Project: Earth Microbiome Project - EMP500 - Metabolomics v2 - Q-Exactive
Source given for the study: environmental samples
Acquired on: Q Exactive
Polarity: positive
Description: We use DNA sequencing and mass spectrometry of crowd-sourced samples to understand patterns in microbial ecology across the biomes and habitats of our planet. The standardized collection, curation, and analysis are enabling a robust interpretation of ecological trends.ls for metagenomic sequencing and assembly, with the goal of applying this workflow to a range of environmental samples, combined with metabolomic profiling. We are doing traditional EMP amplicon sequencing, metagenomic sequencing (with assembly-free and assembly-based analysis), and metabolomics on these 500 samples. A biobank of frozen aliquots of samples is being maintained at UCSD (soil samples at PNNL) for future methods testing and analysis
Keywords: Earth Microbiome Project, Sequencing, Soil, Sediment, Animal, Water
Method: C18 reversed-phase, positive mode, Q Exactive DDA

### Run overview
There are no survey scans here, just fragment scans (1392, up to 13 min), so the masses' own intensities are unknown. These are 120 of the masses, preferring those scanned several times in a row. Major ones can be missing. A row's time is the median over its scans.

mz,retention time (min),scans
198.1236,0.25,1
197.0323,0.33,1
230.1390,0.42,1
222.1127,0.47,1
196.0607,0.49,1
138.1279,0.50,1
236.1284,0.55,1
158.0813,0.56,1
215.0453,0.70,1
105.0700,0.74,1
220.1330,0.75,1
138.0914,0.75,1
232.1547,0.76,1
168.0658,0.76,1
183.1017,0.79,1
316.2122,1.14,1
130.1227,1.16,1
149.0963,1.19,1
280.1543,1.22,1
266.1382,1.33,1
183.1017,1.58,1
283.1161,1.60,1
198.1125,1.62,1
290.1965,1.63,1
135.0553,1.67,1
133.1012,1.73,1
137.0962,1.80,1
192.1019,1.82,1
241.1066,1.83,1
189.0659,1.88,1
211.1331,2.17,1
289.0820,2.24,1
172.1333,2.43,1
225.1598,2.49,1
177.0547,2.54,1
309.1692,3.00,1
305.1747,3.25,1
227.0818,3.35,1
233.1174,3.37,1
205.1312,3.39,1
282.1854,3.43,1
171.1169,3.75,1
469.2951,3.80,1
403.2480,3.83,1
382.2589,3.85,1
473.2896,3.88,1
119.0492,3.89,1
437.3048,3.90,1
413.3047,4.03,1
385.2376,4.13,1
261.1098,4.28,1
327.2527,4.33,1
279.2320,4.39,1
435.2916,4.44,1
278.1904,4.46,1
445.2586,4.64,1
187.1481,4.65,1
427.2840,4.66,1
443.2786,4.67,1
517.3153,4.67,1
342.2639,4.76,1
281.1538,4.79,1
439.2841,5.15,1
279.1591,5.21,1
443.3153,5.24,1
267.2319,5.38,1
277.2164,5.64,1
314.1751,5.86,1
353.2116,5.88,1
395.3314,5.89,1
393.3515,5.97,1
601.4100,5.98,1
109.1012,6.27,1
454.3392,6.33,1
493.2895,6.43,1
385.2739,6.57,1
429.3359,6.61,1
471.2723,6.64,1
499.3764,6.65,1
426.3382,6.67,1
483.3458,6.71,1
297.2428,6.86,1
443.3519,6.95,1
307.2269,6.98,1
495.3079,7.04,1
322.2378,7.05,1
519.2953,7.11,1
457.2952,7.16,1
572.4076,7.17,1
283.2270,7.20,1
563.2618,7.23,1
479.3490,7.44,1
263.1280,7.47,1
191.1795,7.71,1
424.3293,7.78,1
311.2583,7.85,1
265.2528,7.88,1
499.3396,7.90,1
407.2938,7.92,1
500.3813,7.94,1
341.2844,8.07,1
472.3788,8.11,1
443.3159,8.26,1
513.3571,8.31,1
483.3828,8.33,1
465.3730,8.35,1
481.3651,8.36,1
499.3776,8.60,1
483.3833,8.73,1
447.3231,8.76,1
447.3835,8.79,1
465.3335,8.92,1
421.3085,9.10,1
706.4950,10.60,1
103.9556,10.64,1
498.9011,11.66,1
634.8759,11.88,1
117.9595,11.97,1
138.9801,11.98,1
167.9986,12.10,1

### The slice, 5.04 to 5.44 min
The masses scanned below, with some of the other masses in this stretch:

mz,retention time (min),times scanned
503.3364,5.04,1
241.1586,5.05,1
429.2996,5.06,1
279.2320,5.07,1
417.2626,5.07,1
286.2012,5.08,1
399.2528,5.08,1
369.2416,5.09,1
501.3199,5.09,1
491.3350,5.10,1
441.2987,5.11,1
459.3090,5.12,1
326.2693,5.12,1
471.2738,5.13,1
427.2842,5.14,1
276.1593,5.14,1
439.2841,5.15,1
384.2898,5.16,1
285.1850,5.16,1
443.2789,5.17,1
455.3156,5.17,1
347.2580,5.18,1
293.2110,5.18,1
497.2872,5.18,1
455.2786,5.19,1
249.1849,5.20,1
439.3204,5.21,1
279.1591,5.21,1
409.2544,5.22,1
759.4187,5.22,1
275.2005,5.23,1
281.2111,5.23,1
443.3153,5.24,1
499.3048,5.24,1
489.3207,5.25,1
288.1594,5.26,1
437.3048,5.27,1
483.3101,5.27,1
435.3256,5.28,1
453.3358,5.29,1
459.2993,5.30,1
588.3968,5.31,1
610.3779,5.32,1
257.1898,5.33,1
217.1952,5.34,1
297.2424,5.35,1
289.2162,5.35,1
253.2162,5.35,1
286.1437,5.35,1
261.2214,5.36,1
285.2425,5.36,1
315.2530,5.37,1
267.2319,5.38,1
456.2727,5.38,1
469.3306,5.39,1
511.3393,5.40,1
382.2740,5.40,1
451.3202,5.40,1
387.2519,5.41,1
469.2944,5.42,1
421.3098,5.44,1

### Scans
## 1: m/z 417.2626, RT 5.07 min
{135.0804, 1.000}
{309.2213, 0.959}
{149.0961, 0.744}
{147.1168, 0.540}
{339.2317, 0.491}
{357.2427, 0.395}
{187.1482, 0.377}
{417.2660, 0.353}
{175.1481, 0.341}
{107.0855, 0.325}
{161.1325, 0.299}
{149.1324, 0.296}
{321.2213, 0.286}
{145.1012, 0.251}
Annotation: Mass differences fit C2H4O2 to 357.2427. Tentative formulas, best first: C25H37O5+ 0.89. Assuming C25H37O5+: peaks explained: 357.2427 C23H33O3+, 339.2317 C23H31O2+, 321.2213 C23H29O+, 309.2213 C22H29O+, 149.0961 C10H13O+, 135.0804 C9H11O+, 107.0855 C8H11+. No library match. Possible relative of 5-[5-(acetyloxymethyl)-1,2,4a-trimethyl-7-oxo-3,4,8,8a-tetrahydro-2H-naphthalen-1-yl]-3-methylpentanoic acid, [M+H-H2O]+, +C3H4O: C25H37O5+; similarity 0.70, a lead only.

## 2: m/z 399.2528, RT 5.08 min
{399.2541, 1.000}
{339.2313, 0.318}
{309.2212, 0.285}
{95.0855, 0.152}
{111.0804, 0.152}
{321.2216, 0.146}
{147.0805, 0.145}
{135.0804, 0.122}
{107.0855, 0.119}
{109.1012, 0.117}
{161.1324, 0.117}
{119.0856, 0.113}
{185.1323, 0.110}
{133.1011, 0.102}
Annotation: Ion formula C25H35O4+; adduct and structure open.
Annotated peaks:
  m/z 95.0855 C7H11+
  m/z 107.0855 C8H11+
  m/z 109.1012 C8H13+
  m/z 111.0804 C7H11O+
  m/z 119.0856 C9H11+
  m/z 135.0804 C9H11O+
  m/z 147.0805 C10H11O+
  m/z 185.1323 C14H17+
  m/z 309.2212 C22H29O+ (C3H6O3 lost)
  m/z 321.2216 C23H29O+ (C2H6O3 lost)
  m/z 339.2313 C23H31O2+ (C2H4O2 lost)
  m/z 399.2541 C25H35O4+ precursor

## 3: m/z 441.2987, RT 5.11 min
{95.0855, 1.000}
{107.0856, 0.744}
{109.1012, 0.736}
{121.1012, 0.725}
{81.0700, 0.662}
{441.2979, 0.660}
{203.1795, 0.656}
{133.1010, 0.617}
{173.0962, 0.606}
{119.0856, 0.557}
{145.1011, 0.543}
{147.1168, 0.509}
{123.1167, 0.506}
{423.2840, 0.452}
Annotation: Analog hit: Asiatic Acid | CC1CCC2(C(=O)O)CCC3(C)C(=CCC4C5(C)CC(O)C(O)C(C)(CO)C5CCC43C)C2C1C | [M+H-H2O]+ | delta -30.0470 | -C2H6. Ion formula C28H41O4+. The formula is firmer than the structure.
Annotated peaks:
  m/z 81.0700 C6H9+
  m/z 95.0855 C7H11+
  m/z 107.0856 C8H11+
  m/z 109.1012 C8H13+
  m/z 119.0856 C9H11+
  m/z 203.1795 C15H23+
  m/z 441.2979 C28H41O4+ precursor

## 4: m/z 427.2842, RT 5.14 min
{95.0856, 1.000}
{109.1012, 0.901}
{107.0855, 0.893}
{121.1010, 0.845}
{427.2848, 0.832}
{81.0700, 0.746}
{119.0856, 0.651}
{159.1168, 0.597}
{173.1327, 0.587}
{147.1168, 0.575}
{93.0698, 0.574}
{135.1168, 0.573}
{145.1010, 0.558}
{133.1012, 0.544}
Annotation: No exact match. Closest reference: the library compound, CC1(C(=O)O)CCC2(C)CCC3(C)C(=C2C1)CC(=O)C1C2(C)CCC(=O)C(C)(C)C2CCC13C ([M+H]+ 469.3312), shifted by -42.0470 (-C3H6). That gives C27H38O4 ([M+H]+). The link is tentative.
Annotated peaks:
  m/z 81.0700 C6H9+
  m/z 93.0698 C7H9+
  m/z 95.0856 C7H11+
  m/z 107.0855 C8H11+
  m/z 109.1012 C8H13+
  m/z 119.0856 C9H11+
  m/z 427.2848 C27H39O4+ precursor

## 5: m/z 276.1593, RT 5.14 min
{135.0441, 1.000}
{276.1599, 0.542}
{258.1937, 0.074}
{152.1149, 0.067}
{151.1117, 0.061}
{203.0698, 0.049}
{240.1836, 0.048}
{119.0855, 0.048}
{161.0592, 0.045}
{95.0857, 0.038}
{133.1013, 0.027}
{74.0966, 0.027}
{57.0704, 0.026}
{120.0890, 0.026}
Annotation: Ion formula C16H22NO3+; adduct and structure open. Likely class: Benzodioxoles.
Annotated peaks:
  m/z 119.0855 C9H11+ (C7H11NO3 lost)
  m/z 135.0441 C8H7O2+ (C8H15NO lost)
  m/z 151.1117 C10H15O+ (C6H7NO2 lost)
  m/z 161.0592 C10H9O2+ (C6H13NO lost)
  m/z 203.0698 C12H11O3+ (C4H11N lost)
  m/z 276.1599 C16H22NO3+ precursor

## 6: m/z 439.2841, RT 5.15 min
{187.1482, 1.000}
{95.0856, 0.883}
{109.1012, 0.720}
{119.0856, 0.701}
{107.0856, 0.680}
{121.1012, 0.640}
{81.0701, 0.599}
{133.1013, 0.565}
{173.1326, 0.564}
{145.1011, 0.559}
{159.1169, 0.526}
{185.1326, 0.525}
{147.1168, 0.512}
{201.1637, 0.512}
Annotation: Ion formula C28H39O4+; adduct and structure open.
Annotated peaks:
  m/z 81.0701 C6H9+
  m/z 95.0856 C7H11+
  m/z 107.0856 C8H11+
  m/z 109.1012 C8H13+
  m/z 119.0856 C9H11+
  m/z 185.1326 C14H17+
  m/z 201.1637 C15H21+

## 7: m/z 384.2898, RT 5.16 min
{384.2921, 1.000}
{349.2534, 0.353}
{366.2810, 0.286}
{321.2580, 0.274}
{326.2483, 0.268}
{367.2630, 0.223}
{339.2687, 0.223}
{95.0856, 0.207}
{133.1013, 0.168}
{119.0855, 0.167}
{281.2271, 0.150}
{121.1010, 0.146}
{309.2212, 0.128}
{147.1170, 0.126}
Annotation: Ion formula C25H38NO2+; adduct and structure open.
Annotated peaks:
  m/z 95.0856 C7H11+
  m/z 119.0855 C9H11+
  m/z 281.2271 C21H29+ (C4H9NO2 lost)
  m/z 309.2212 C22H29O+ (C3H9NO lost)
  m/z 321.2580 C24H33+ (CH5NO2 lost)
  m/z 326.2483 C22H32NO+ (C3H6O lost)
  m/z 339.2687 C24H35O+ (CH3NO lost)
  m/z 349.2534 C25H33O+ (H2O + NH3 lost)
  m/z 367.2630 C25H35O2+ (NH3 lost)
  m/z 384.2921 C25H38NO2+ precursor

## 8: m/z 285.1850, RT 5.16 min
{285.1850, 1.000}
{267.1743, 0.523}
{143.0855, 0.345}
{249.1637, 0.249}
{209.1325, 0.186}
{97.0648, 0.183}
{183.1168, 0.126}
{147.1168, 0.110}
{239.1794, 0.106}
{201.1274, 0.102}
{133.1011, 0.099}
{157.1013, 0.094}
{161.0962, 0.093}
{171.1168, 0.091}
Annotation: Ion formula C19H25O2+; adduct and structure open.
Annotated peaks:
  m/z 97.0648 C6H9O+ (C13H16O lost)
  m/z 143.0855 C11H11+ (C8H14O2 lost)
  m/z 161.0962 C11H13O+ (C8H12O lost)
  m/z 183.1168 C14H15+ (C5H10O2 lost)
  m/z 201.1274 C14H17O+ (C5H8O lost)
  m/z 209.1325 C16H17+ (C3H8O2 lost)
  m/z 239.1794 C18H23+ (CH2O2 lost)
  m/z 249.1637 C19H21+ (2 H2O lost)
  m/z 267.1743 C19H23O+ (H2O lost)
  m/z 285.1850 C19H25O2+ precursor

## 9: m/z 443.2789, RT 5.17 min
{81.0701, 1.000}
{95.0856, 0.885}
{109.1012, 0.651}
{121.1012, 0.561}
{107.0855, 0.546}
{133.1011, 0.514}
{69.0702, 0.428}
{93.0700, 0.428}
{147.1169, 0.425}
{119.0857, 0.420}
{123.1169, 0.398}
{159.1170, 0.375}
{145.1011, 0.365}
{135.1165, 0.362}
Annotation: Tentative composition C27H39O5+.
Annotated peaks:
  m/z 69.0702 C5H9+
  m/z 81.0701 C6H9+
  m/z 93.0700 C7H9+
  m/z 95.0856 C7H11+
  m/z 107.0855 C8H11+
  m/z 109.1012 C8H13+
  m/z 119.0857 C9H11+

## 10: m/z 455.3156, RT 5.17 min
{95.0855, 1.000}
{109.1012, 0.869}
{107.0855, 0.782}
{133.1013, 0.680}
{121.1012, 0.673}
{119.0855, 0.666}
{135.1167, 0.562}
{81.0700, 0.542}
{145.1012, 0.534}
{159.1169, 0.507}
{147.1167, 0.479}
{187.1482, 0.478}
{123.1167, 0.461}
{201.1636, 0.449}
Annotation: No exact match. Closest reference: enoxolone, CC1(C(=O)O)CCC2(C)CCC3(C)C(=CC(=O)C4C5(C)CCC(O)C(C)(C)C5CCC43C)C2C1 ([M+H-H2O]+ 453.3363), shifted by +1.9793 (+O -CH2). Ion formula C29H43O4+. The link is tentative.
Annotated peaks:
  m/z 81.0700 C6H9+
  m/z 95.0855 C7H11+
  m/z 107.0855 C8H11+
  m/z 109.1012 C8H13+
  m/z 119.0855 C9H11+
  m/z 201.1636 C15H21+

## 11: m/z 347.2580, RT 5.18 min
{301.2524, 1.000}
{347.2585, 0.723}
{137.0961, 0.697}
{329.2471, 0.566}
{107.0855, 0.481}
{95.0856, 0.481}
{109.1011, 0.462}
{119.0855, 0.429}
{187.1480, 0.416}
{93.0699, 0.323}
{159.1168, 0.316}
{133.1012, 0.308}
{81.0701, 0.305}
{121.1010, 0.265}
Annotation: Ion formula C22H35O3+; adduct and structure open.
Annotated peaks:
  m/z 81.0701 C6H9+
  m/z 93.0699 C7H9+
  m/z 95.0856 C7H11+
  m/z 107.0855 C8H11+
  m/z 109.1011 C8H13+
  m/z 119.0855 C9H11+
  m/z 137.0961 C9H13O+
  m/z 301.2524 C21H33O+ (CH2O2 lost)
  m/z 329.2471 C22H33O2+ (H2O lost)
  m/z 347.2585 C22H35O3+ precursor

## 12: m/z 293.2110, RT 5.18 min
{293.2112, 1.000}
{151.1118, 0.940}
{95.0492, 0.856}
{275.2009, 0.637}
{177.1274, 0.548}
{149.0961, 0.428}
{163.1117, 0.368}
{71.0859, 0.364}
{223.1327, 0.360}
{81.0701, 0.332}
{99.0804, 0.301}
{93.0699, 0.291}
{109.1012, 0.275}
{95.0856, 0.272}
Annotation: Ion formula C18H29O3+; adduct and structure open.
Annotated peaks:
  m/z 71.0859 C5H11+
  m/z 81.0701 C6H9+
  m/z 93.0699 C7H9+
  m/z 95.0492 C6H7O+ (C12H22O2 lost)
  m/z 95.0856 C7H11+ (C11H18O3 lost)
  m/z 99.0804 C6H11O+ (C12H18O2 lost)
  m/z 109.1012 C8H13+ (C10H16O3 lost)
  m/z 149.0961 C10H13O+ (C8H16O2 lost)
  m/z 151.1118 C10H15O+ (C8H14O2 lost)
  m/z 163.1117 C11H15O+ (C7H14O2 lost)
  m/z 177.1274 C12H17O+ (C6H12O2 lost)
  m/z 223.1327 C13H19O3+ (C5H10 lost)
  m/z 275.2009 C18H27O2+ (H2O lost)
  m/z 293.2112 C18H29O3+ precursor

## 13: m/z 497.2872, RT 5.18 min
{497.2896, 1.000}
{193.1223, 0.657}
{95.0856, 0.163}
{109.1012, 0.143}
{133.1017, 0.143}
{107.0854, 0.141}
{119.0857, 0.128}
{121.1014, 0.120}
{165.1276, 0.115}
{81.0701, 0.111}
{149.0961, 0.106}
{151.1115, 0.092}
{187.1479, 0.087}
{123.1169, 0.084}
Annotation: Tentative composition C23H46O9P+. Another ion of the same compound would help confirm this.
Annotated peaks:
  m/z 81.0701 C6H9+
  m/z 95.0856 C7H11+
  m/z 107.0854 C8H11+
  m/z 109.1012 C8H13+
  m/z 119.0857 C9H11+
  m/z 149.0961 C10H13O+
  m/z 151.1115 C10H15O+
  m/z 165.1276 C11H17O+
  m/z 193.1223 C12H17O2+
  m/z 497.2896 C23H46O9P+ precursor

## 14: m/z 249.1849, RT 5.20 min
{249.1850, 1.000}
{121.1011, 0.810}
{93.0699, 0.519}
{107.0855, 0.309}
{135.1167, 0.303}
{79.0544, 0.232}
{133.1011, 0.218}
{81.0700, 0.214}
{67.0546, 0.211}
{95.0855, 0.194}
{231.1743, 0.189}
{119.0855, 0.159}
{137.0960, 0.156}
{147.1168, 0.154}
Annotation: Ion formula C16H25O2+; adduct and structure open.
Annotated peaks:
  m/z 67.0546 C5H7+ (C11H18O2 lost)
  m/z 79.0544 C6H7+ (C10H18O2 lost)
  m/z 81.0700 C6H9+ (C10H16O2 lost)
  m/z 93.0699 C7H9+ (C9H16O2 lost)
  m/z 95.0855 C7H11+ (C9H14O2 lost)
  m/z 107.0855 C8H11+ (C8H14O2 lost)
  m/z 119.0855 C9H11+ (C7H14O2 lost)
  m/z 137.0960 C9H13O+ (C7H12O lost)
  m/z 231.1743 C16H23O+ (H2O lost)
  m/z 249.1850 C16H25O2+ precursor

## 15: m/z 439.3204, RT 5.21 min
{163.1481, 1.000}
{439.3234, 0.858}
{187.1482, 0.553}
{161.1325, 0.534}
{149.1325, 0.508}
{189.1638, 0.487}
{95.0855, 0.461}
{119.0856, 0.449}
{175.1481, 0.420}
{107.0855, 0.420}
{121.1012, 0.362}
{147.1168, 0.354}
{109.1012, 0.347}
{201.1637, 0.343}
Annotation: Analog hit: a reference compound | CC(=CCCC(C)C1CCC2(C)C3=CCC4C(C)(C)C(=O)CCC4(C)C3CCC12C)C(=O)O | [M+H]+ | delta -16.0313 | -CH4. So [M+H]+ of C29H42O3. Treat the relationship as a lead only.
Annotated peaks:
  m/z 95.0855 C7H11+
  m/z 107.0855 C8H11+
  m/z 109.1012 C8H13+
  m/z 119.0856 C9H11+
  m/z 163.1481 C12H19+
  m/z 189.1638 C14H21+
  m/z 201.1637 C15H21+
  m/z 439.3234 C29H43O3+ precursor

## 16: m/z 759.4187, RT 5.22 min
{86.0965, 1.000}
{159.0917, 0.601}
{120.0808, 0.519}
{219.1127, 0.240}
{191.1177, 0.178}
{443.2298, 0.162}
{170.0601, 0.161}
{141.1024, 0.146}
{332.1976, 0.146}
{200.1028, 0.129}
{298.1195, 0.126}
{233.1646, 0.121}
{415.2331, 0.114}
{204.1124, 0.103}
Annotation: Tentative composition C40H55N8O7+.
Annotated peaks:
  m/z 86.0965 C5H12N+
  m/z 120.0808 C8H10N+
  m/z 141.1024 C7H13N2O+
  m/z 159.0917 C10H11N2+
  m/z 170.0601 C11H8NO+
  m/z 191.1177 C11H15N2O+
  m/z 200.1028 C8H14N3O3+
  m/z 204.1124 C11H14N3O+
  m/z 219.1127 C12H15N2O2+
  m/z 233.1646 C14H21N2O+
  m/z 298.1195 C16H16N3O3+
  m/z 332.1976 C18H26N3O3+

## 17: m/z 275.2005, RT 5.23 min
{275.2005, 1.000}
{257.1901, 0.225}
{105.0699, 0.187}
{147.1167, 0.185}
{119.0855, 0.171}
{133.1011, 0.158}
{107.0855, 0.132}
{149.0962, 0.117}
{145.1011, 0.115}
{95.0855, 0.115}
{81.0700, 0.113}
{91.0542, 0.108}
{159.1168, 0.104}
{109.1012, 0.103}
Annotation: Ion formula C18H27O2+; adduct and structure open. Likely class: Fatty Acyls.
Annotated peaks:
  m/z 81.0700 C6H9+ (C12H18O2 lost)
  m/z 91.0542 C7H7+ (C11H20O2 lost)
  m/z 95.0855 C7H11+ (C11H16O2 lost)
  m/z 105.0699 C8H9+ (C10H18O2 lost)
  m/z 107.0855 C8H11+ (C10H16O2 lost)
  m/z 109.1012 C8H13+ (C10H14O2 lost)
  m/z 119.0855 C9H11+ (C9H16O2 lost)
  m/z 149.0962 C10H13O+ (C8H14O lost)
  m/z 257.1901 C18H25O+ (H2O lost)
  m/z 275.2005 C18H27O2+ precursor

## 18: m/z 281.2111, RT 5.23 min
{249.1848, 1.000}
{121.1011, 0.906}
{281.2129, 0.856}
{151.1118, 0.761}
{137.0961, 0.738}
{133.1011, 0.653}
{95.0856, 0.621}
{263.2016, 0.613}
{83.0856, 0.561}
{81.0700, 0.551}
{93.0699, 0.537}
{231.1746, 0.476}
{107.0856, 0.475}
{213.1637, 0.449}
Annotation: Level 3: related to FA 18:3;O, with -CH2 (-14.0157 Da). So [M+H]+ of C17H28O3. The formula is firmer than the structure.
Annotated peaks:
  m/z 81.0700 C6H9+
  m/z 83.0856 C6H11+ (C11H18O3 lost)
  m/z 93.0699 C7H9+ (C10H20O3 lost)
  m/z 95.0856 C7H11+ (C10H18O3 lost)
  m/z 107.0856 C8H11+ (C9H18O3 lost)
  m/z 137.0961 C9H13O+ (C8H16O2 lost)
  m/z 151.1118 C10H15O+ (C7H14O2 lost)
  m/z 263.2016 C17H27O2+ (H2O lost)
  m/z 281.2129 C17H29O3+ precursor

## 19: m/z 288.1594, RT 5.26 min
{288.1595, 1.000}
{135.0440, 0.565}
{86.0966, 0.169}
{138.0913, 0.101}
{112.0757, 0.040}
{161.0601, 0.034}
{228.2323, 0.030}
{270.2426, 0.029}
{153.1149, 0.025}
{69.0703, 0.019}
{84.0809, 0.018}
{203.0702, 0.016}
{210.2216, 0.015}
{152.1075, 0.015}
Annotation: [M+H]+, C17H21NO3, O=C(C=CCCc1ccc2c(c1)OCO2)N1CCCCC1, Piperanine [level 2]. Class: Benzodioxoles.
Annotated peaks:
  m/z 69.0703 C5H9+
  m/z 84.0809 C5H10N+ tetrahydropyridinium (piperidine type)
  m/z 86.0966 C5H12N+
  m/z 112.0757 C6H10NO+ (C11H12O2 lost)
  m/z 135.0440 C8H7O2+ methylenedioxybenzyl or methoxybenzoyl
  m/z 138.0913 C8H12NO+ (C9H10O2 lost)
  m/z 152.1075 C9H14NO+ (C8H8O2 lost)
  m/z 161.0601 C10H9O2+ (C7H13NO lost)
  m/z 203.0702 C12H11O3+ (C5H11N lost)
  m/z 288.1595 C17H22NO3+ precursor

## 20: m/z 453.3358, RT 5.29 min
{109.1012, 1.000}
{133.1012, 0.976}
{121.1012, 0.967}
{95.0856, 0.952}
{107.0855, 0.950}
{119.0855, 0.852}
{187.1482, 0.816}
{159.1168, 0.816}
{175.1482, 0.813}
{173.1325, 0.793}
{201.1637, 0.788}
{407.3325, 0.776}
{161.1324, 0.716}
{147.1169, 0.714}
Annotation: Ion formula C30H45O3+; adduct and structure open. Likely class: Prenol lipids.
Annotated peaks:
  m/z 95.0856 C7H11+
  m/z 107.0855 C8H11+
  m/z 109.1012 C8H13+
  m/z 119.0855 C9H11+
  m/z 201.1637 C15H21+
  m/z 407.3325 C29H43O+ (CH2O2 lost)

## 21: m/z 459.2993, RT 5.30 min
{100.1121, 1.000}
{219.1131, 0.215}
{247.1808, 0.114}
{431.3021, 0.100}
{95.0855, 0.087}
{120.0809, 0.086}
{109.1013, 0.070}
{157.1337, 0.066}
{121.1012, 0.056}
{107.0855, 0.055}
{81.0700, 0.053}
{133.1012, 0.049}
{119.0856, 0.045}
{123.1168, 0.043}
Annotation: Fragments with one fitting formula: 157.1337 C8H17N2O+, 120.0809 C8H10N+, 109.1013 C8H13+, 107.0855 C8H11+, 100.1121 C6H14N+, 95.0855 C7H11+, 81.0700 C6H9+. Tentative formulas, best first: C23H44N2O5P+ 0.19. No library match.

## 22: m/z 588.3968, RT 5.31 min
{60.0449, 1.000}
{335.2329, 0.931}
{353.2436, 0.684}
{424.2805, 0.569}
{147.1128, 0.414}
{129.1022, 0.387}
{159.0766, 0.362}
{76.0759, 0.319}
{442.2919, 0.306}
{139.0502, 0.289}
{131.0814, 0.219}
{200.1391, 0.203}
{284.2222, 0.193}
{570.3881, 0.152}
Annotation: Tentative formulas, best first: C28H54N5O8+ 0.77. Top candidate: [M+H]+ of C28H53N5O8. Assuming C28H54N5O8+: assigned product ions: 570.3881 C28H52N5O7+, 442.2919 C22H40N3O6+, 424.2805 C22H38N3O5+, 353.2436 C19H33N2O4+, 335.2329 C19H31N2O3+, 284.2222 C16H30NO3+, 200.1391 C9H18N3O2+, 159.0766 C6H11N2O3+, 139.0502 C6H7N2O2+, 129.1022 C6H13N2O+, 76.0759 C3H10NO+, 60.0449 C2H6NO+. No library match.

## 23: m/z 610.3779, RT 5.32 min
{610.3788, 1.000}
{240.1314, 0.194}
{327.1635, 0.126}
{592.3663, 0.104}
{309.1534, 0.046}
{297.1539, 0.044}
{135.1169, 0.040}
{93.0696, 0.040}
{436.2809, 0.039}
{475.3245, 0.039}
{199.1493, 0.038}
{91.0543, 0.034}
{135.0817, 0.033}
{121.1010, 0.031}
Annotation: Mass differences fit H2O to 592.3663. Fragments with one fitting formula: 93.0696 C7H9+, 91.0543 C7H7+. Formula: undetermined. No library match.

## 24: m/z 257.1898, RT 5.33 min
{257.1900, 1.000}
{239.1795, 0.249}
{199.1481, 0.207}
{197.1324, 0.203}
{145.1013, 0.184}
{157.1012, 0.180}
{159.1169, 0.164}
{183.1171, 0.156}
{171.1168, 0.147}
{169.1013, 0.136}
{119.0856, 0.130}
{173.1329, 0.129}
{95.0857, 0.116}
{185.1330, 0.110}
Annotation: Ion formula C18H25O+; adduct and structure open.
Annotated peaks:
  m/z 95.0857 C7H11+ (C11H14O lost)
  m/z 119.0856 C9H11+ (C9H14O lost)
  m/z 169.1013 C13H13+ (C5H12O lost)
  m/z 183.1171 C14H15+ (C4H10O lost)
  m/z 185.1330 C14H17+ (C4H8O lost)
  m/z 197.1324 C15H17+ (C3H8O lost)
  m/z 199.1481 C15H19+ (C3H6O lost)
  m/z 239.1795 C18H23+ (H2O lost)
  m/z 257.1900 C18H25O+ precursor

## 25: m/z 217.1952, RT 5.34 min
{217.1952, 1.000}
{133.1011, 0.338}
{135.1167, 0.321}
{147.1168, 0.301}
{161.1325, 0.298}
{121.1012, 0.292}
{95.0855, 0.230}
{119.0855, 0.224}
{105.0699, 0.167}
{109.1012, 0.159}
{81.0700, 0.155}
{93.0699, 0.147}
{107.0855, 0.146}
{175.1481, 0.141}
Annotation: Ion formula C16H25+; adduct and structure open. May be an in-source fragment.
Annotated peaks:
  m/z 81.0700 C6H9+ (C10H16 lost)
  m/z 93.0699 C7H9+ (C9H16 lost)
  m/z 95.0855 C7H11+ (C9H14 lost)
  m/z 105.0699 C8H9+ (C8H16 lost)
  m/z 107.0855 C8H11+ (C8H14 lost)
  m/z 109.1012 C8H13+ (C8H12 lost)
  m/z 119.0855 C9H11+ (C7H14 lost)
  m/z 217.1952 C16H25+ precursor

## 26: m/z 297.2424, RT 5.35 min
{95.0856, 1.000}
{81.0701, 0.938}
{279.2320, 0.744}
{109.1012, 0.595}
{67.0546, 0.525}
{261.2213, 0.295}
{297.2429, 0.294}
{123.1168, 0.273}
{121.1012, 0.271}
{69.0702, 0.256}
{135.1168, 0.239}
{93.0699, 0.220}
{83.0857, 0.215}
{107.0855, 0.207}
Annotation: Ion formula C18H33O3+; adduct and structure open.
Annotated peaks:
  m/z 67.0546 C5H7+
  m/z 69.0702 C5H9+
  m/z 81.0701 C6H9+
  m/z 83.0857 C6H11+
  m/z 93.0699 C7H9+
  m/z 95.0856 C7H11+
  m/z 107.0855 C8H11+ (C10H22O3 lost)
  m/z 109.1012 C8H13+ (C10H20O3 lost)
  m/z 261.2213 C18H29O+ (2 H2O lost)
  m/z 279.2320 C18H31O2+ (H2O lost)
  m/z 297.2429 C18H33O3+ precursor

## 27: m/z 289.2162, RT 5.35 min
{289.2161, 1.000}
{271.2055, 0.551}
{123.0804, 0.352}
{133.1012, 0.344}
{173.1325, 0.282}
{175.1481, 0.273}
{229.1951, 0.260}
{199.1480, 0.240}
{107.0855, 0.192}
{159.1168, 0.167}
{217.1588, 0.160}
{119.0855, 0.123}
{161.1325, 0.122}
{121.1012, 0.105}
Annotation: Ion formula C19H29O2+; adduct and structure open.
Annotated peaks:
  m/z 107.0855 C8H11+ (C11H18O2 lost)
  m/z 119.0855 C9H11+ (C10H18O2 lost)
  m/z 123.0804 C8H11O+ (C11H18O lost)
  m/z 199.1480 C15H19+ (C4H10O2 lost)
  m/z 217.1588 C15H21O+ (C4H8O lost)
  m/z 229.1951 C17H25+ (C2H4O2 lost)
  m/z 271.2055 C19H27O+ (H2O lost)
  m/z 289.2161 C19H29O2+ precursor

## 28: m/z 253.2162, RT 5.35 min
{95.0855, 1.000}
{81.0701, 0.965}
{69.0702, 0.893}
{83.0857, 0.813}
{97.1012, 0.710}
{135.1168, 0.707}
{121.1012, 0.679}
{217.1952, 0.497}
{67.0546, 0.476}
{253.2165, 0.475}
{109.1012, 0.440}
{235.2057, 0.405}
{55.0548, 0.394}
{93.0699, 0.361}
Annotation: Ion formula C16H29O2+; adduct and structure open. Likely class: Fatty Acyls.
Annotated peaks:
  m/z 55.0548 C4H7+ (C12H22O2 lost)
  m/z 67.0546 C5H7+ (C11H22O2 lost)
  m/z 69.0702 C5H9+ (C11H20O2 lost)
  m/z 81.0701 C6H9+ (C10H20O2 lost)
  m/z 83.0857 C6H11+ (C10H18O2 lost)
  m/z 93.0699 C7H9+ (C9H20O2 lost)
  m/z 95.0855 C7H11+ (C9H18O2 lost)
  m/z 97.1012 C7H13+ (C9H16O2 lost)
  m/z 109.1012 C8H13+ (C8H16O2 lost)
  m/z 217.1952 C16H25+ (2 H2O lost)
  m/z 235.2057 C16H27O+ (H2O lost)
  m/z 253.2165 C16H29O2+ precursor

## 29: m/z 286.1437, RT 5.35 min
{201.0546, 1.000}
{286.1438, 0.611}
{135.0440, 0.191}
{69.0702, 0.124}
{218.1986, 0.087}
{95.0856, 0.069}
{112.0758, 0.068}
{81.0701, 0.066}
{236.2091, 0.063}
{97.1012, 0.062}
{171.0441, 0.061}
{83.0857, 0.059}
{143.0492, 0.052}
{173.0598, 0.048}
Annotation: C17H19NO3, [M+H]+: Piperine or an isomer (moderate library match). C(=O)(C=CC=Cc1ccc2c(c1)OCO2)N1CCCCC1. Class: Alkaloids and derivatives.
Annotated peaks:
  m/z 69.0702 C5H9+
  m/z 112.0758 C6H10NO+ (C11H10O2 lost)
  m/z 135.0440 C8H7O2+ (C9H13NO lost)
  m/z 143.0492 C10H7O+ (C7H13NO2 lost)
  m/z 171.0441 C11H7O2+ (C6H13NO lost)
  m/z 173.0598 C11H9O2+ (C6H11NO lost)
  m/z 201.0546 C12H9O3+ (C5H11N lost)
  m/z 286.1438 C17H20NO3+ precursor

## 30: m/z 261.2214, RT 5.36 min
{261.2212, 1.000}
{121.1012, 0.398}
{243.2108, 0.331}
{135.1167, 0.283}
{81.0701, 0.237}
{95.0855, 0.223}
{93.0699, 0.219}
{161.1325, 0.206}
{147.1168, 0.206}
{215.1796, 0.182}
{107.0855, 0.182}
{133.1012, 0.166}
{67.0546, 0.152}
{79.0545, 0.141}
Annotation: Ion formula C18H29O+; adduct and structure open.
Annotated peaks:
  m/z 67.0546 C5H7+ (C13H22O lost)
  m/z 79.0545 C6H7+ (C12H22O lost)
  m/z 81.0701 C6H9+ (C12H20O lost)
  m/z 93.0699 C7H9+ (C11H20O lost)
  m/z 95.0855 C7H11+ (C11H18O lost)
  m/z 107.0855 C8H11+ (C10H18O lost)
  m/z 215.1796 C16H23+ (C2H6O lost)
  m/z 243.2108 C18H27+ (H2O lost)
  m/z 261.2212 C18H29O+ precursor

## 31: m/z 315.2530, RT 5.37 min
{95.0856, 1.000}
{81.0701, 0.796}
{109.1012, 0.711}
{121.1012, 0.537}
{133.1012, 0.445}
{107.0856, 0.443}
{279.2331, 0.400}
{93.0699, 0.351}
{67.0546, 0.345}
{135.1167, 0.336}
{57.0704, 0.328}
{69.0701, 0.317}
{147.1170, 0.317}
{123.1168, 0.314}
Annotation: Ion formula C18H35O4+; adduct and structure open.
Annotated peaks:
  m/z 57.0704 C4H9+
  m/z 67.0546 C5H7+
  m/z 69.0701 C5H9+
  m/z 81.0701 C6H9+
  m/z 93.0699 C7H9+
  m/z 95.0856 C7H11+
  m/z 107.0856 C8H11+
  m/z 109.1012 C8H13+

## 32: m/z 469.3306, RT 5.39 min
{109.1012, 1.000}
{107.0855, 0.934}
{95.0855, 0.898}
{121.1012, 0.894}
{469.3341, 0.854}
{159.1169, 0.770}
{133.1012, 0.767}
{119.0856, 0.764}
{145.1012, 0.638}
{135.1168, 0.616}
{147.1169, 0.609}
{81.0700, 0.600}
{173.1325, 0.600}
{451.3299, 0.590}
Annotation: Likely formula C30H44O4 ([M+H]+, ion C30H45O4+). Likely class: Prenol lipids.
Annotated peaks:
  m/z 81.0700 C6H9+
  m/z 95.0855 C7H11+
  m/z 107.0855 C8H11+
  m/z 109.1012 C8H13+
  m/z 119.0856 C9H11+
  m/z 469.3341 C30H45O4+ precursor

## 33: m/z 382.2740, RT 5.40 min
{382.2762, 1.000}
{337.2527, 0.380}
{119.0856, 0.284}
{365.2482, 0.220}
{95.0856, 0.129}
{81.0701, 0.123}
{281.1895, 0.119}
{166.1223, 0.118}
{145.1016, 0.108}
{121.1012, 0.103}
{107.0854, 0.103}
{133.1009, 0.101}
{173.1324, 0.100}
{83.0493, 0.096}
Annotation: Ion formula C25H36NO2+; adduct and structure open. Likely class: Prenol lipids.
Annotated peaks:
  m/z 81.0701 C6H9+
  m/z 83.0493 C5H7O+
  m/z 95.0856 C7H11+
  m/z 107.0854 C8H11+
  m/z 119.0856 C9H11+
  m/z 166.1223 C10H16NO+
  m/z 281.1895 C20H25O+ (C5H11NO lost)
  m/z 337.2527 C24H33O+ (CH3NO lost)
  m/z 365.2482 C25H33O2+ (NH3 lost)
  m/z 382.2762 C25H36NO2+ precursor

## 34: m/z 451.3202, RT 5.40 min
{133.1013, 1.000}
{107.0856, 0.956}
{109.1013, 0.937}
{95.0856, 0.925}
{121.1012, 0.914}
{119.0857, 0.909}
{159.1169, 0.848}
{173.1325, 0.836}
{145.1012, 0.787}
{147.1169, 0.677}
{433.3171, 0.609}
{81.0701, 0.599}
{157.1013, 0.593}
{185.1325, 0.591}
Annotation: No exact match. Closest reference: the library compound, CC(=CCCC(C)C1CCC2(C)C3=CCC4C(C)(C)C(=O)CCC4(C)C3CCC12C)C(=O)O ([M+H]+ 455.3520), shifted by -4.0313 (-H4). Likely C30H42O3, observed as [M+H]+. Suggests four fewer hydrogens (two more double bonds or rings). Treat the relationship as a lead only.
Annotated peaks:
  m/z 81.0701 C6H9+
  m/z 95.0856 C7H11+
  m/z 107.0856 C8H11+
  m/z 109.1013 C8H13+
  m/z 119.0857 C9H11+
  m/z 185.1325 C14H17+

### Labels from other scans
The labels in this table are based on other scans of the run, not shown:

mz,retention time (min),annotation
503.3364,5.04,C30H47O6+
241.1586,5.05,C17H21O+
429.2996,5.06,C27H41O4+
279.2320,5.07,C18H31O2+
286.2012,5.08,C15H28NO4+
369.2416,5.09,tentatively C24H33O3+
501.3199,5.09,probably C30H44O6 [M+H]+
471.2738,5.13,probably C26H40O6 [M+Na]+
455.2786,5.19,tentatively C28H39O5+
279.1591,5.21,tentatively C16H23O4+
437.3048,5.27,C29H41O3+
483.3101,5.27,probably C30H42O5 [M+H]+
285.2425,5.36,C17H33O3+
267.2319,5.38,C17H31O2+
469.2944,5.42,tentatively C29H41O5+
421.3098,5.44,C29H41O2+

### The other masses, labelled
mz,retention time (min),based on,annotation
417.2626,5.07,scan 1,not assigned
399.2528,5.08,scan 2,C25H35O4+
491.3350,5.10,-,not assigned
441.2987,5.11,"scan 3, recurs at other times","C28H41O4+ (perhaps background, or a peak's tail)"
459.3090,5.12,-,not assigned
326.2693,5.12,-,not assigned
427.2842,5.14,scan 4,probably C27H38O4 [M+H]+
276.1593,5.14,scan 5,C16H22NO3+
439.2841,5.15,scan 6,C28H39O4+
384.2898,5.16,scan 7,C25H38NO2+
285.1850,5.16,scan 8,C19H25O2+
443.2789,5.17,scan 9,tentatively C27H39O5+
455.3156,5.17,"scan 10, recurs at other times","C29H43O4+ (perhaps background, or a peak's tail)"
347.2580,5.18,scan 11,C22H35O3+
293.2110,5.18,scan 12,C18H29O3+
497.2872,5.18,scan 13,tentatively C23H46O9P+
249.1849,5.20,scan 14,C16H25O2+
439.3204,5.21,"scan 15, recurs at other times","probably C29H42O3 [M+H]+ (perhaps background, or a peak's tail)"
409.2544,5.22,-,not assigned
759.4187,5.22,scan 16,tentatively C40H55N8O7+
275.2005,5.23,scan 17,C18H27O2+
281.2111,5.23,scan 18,probably C17H28O3 [M+H]+
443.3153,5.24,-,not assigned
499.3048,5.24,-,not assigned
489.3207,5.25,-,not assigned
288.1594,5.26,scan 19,"putatively Piperanine, C17H21NO3 [M+H]+"
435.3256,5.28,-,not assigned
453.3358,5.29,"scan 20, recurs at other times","C30H45O3+ (perhaps background, or a peak's tail)"
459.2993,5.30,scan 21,not assigned
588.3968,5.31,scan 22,not assigned
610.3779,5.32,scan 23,not assigned
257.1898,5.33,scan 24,C18H25O+
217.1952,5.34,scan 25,C16H25+
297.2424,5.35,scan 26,C18H33O3+
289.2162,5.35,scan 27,C19H29O2+
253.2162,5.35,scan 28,C16H29O2+
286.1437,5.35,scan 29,"tentatively Piperine or an isomer, C17H19NO3 [M+H]+"
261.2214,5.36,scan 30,C18H29O+
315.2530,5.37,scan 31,C18H35O4+
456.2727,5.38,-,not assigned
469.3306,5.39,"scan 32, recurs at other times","probably C30H44O4 [M+H]+ (perhaps background, or a peak's tail)"
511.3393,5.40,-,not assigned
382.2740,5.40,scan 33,C25H36NO2+
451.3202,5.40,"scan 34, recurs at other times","probably C30H42O3 [M+H]+ (perhaps background, or a peak's tail)"
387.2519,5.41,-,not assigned